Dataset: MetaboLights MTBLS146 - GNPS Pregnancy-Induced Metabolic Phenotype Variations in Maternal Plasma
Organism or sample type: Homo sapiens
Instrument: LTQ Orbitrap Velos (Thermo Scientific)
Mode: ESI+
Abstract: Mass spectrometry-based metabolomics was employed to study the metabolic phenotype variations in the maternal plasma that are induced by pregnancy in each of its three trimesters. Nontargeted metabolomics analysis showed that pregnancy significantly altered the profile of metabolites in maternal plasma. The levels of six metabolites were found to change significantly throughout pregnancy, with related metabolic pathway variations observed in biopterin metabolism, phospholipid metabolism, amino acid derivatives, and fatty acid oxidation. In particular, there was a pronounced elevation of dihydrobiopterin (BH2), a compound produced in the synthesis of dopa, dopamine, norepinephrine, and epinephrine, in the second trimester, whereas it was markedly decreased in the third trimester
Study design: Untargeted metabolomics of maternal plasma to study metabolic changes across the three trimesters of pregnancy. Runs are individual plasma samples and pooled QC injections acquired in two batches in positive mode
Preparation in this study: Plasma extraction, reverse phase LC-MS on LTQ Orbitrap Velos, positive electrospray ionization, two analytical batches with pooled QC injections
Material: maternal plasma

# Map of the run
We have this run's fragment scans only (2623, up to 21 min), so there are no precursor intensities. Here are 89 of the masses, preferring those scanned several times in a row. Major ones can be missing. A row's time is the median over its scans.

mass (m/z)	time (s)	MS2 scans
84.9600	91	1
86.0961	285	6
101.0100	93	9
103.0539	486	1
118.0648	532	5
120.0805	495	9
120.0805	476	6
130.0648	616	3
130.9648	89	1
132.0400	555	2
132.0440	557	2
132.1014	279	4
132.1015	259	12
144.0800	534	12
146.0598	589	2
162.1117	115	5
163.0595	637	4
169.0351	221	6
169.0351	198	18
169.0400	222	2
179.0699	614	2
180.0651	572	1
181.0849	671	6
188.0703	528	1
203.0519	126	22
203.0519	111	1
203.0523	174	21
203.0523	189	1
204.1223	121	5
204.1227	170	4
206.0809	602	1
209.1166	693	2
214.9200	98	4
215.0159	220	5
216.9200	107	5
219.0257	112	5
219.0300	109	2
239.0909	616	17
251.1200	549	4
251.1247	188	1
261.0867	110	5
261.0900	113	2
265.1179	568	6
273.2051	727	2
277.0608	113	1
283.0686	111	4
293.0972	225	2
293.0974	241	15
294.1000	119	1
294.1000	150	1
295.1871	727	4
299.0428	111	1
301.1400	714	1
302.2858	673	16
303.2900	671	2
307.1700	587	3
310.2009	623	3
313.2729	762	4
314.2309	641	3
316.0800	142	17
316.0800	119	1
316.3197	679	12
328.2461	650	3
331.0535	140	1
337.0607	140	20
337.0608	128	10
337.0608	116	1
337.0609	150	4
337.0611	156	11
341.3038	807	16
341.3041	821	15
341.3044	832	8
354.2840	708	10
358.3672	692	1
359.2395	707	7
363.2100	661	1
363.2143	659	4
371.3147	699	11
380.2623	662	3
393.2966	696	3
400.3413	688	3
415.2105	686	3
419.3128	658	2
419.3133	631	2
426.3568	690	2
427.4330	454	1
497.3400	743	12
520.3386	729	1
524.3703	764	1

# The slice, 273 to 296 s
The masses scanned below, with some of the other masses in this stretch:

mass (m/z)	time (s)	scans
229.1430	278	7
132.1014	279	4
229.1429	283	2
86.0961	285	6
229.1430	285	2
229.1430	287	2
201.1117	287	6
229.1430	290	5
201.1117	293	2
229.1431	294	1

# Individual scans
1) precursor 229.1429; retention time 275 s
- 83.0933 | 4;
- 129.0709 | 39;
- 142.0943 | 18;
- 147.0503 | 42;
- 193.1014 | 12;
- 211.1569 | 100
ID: Best ion formula, uncertain: C12H21O4+. A better scan would help confirm this. Some main peaks are unassigned, so the spectrum may be mixed.

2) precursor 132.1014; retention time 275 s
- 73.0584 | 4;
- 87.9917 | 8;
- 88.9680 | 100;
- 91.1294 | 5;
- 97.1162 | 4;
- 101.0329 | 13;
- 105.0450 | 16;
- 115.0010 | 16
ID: Best ion formula, uncertain: C6H14NO2+. A better scan would help confirm this. Some main peaks are unassigned, so the spectrum may be mixed.

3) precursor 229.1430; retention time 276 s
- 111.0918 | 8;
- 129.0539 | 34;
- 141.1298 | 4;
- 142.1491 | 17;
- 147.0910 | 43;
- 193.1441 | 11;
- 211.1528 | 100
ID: Best ion formula, uncertain: C12H21O4+. A better scan would help confirm this. Some main peaks are unassigned, so the spectrum may be mixed.

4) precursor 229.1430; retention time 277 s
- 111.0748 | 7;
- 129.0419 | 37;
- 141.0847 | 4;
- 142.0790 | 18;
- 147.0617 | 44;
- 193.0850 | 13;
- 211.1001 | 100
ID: Ion formula C12H21O4+; adduct and structure open. A better scan would help confirm this. Some main peaks are unassigned, so the spectrum may be mixed.

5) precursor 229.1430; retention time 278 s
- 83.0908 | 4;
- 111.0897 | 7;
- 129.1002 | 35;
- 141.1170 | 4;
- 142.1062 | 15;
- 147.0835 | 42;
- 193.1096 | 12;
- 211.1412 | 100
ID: Best ion formula, uncertain: C12H21O4+. Some main peaks are unassigned, so the spectrum may be mixed.

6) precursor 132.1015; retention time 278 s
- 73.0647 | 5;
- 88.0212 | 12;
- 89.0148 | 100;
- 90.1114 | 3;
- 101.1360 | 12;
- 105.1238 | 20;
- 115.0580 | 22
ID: Best ion formula, uncertain: C6H14NO2+. Some main peaks are unassigned, so the spectrum may be mixed.

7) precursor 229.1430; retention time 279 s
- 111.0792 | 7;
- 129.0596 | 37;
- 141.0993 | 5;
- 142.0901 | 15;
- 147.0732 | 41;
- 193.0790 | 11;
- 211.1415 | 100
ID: Best ion formula, uncertain: C12H21O4+. A better scan would help confirm this. Some main peaks are unassigned, so the spectrum may be mixed.

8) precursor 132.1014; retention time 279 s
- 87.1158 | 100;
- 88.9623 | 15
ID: Best ion formula, uncertain: C6H14NO2+. Some main peaks are unassigned, so the spectrum may be mixed.

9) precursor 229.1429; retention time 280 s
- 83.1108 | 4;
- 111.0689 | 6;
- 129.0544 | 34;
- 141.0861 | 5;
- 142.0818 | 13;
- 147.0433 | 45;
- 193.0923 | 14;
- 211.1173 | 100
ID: Best ion formula, uncertain: C12H21O4+. A better scan would help confirm this. Some main peaks are unassigned, so the spectrum may be mixed.

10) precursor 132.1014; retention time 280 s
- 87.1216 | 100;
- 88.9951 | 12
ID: Best ion formula, uncertain: C6H14NO2+. Some main peaks are unassigned, so the spectrum may be mixed.

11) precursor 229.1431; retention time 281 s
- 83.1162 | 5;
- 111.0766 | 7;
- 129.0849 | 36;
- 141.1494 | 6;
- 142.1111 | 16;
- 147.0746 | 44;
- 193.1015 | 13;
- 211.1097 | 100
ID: Best ion formula, uncertain: C12H21O4+. A better scan would help confirm this. Some main peaks are unassigned, so the spectrum may be mixed.

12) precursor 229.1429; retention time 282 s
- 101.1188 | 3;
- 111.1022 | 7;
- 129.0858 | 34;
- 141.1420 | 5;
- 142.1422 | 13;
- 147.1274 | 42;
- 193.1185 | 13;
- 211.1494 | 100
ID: Best ion formula, uncertain: C12H21O4+. A better scan would help confirm this. Some main peaks are unassigned, so the spectrum may be mixed.

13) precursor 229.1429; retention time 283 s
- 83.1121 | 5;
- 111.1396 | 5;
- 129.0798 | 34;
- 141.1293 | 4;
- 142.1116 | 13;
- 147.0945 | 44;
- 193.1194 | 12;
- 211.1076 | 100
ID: Ion formula C12H21O4+; adduct and structure open. A better scan would help confirm this. Some main peaks are unassigned, so the spectrum may be mixed.

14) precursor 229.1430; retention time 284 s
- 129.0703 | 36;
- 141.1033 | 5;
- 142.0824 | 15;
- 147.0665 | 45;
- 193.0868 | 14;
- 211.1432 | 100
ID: Best ion formula, uncertain: C12H21O4+. A better scan would help confirm this. Some main peaks are unassigned, so the spectrum may be mixed.

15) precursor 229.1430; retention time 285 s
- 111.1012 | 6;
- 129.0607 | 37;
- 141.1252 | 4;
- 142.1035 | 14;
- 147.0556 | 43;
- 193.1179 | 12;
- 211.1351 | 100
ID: Best ion formula, uncertain: C12H21O4+. A better scan would help confirm this.

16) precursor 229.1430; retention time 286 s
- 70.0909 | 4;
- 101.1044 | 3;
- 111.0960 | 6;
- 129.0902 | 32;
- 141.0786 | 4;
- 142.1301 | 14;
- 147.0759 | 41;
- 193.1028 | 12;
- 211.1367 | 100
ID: Best ion formula, uncertain: C12H21O4+. A better scan would help confirm this. Some main peaks are unassigned, so the spectrum may be mixed.

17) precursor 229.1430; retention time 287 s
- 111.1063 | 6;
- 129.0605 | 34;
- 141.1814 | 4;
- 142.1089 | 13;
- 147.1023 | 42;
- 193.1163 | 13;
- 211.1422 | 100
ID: Best ion formula, uncertain: C12H21O4+. A better scan would help confirm this. Some main peaks are unassigned, so the spectrum may be mixed.

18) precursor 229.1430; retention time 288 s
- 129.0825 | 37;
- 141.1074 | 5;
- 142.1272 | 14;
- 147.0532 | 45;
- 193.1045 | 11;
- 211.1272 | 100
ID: Best ion formula, uncertain: C12H21O4+. A better scan would help confirm this. Some main peaks are unassigned, so the spectrum may be mixed.

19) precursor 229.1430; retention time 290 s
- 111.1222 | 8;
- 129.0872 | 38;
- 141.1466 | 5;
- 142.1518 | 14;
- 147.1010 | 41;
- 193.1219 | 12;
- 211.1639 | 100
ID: Best ion formula, uncertain: C12H21O4+. A better scan would help confirm this. Some main peaks are unassigned, so the spectrum may be mixed.

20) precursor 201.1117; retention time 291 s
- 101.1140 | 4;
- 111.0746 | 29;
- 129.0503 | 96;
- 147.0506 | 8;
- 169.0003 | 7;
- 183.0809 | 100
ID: Best ion formula, uncertain: C10H17O4+. A better scan would help confirm this. Some main peaks are unassigned, so the spectrum may be mixed.

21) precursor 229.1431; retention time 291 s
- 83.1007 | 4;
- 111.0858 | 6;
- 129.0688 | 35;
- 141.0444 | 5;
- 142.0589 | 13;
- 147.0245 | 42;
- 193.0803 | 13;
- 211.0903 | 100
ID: Best ion formula, uncertain: C12H21O4+. A better scan would help confirm this. Some main peaks are unassigned, so the spectrum may be mixed.

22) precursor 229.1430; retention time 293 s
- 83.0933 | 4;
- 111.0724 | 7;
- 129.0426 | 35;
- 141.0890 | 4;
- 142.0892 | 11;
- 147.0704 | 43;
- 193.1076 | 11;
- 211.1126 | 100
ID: Ion formula C12H21O4+; adduct and structure open. A better scan would help confirm this. Some main peaks are unassigned, so the spectrum may be mixed.

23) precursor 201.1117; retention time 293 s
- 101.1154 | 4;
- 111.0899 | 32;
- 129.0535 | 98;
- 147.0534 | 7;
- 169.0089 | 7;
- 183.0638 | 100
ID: Best ion formula, uncertain: C10H17O4+. A better scan would help confirm this. Some main peaks are unassigned, so the spectrum may be mixed.

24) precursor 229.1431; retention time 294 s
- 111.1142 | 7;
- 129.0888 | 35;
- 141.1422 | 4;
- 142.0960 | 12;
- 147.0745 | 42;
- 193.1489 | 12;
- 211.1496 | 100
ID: Best ion formula, uncertain: C12H21O4+. A better scan would help confirm this. Some main peaks are unassigned, so the spectrum may be mixed.

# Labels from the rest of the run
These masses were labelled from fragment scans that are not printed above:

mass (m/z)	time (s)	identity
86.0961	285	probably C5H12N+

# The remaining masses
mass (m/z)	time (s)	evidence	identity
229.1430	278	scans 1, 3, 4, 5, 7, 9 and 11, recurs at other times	tentatively C12H21O4+ (the spectrum may be mixed) (perhaps background, or a peak's tail)
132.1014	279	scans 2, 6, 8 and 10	tentatively C6H14NO2+ (the spectrum may be mixed)
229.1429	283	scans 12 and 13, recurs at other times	tentatively C12H21O4+ (the spectrum may be mixed) (perhaps background, or a peak's tail)
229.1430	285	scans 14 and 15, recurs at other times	tentatively C12H21O4+ (the spectrum may be mixed) (perhaps background, or a peak's tail)
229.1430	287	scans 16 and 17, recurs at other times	tentatively C12H21O4+ (the spectrum may be mixed) (perhaps background, or a peak's tail)
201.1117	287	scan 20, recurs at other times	tentatively C10H17O4+ (the spectrum may be mixed) (perhaps background, or a peak's tail)
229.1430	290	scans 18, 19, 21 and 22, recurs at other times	tentatively C12H21O4+ (the spectrum may be mixed) (perhaps background, or a peak's tail)
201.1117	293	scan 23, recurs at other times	tentatively C10H17O4+ (the spectrum may be mixed) (perhaps background, or a peak's tail)
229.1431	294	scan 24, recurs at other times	tentatively C12H21O4+ (the spectrum may be mixed) (perhaps background, or a peak's tail)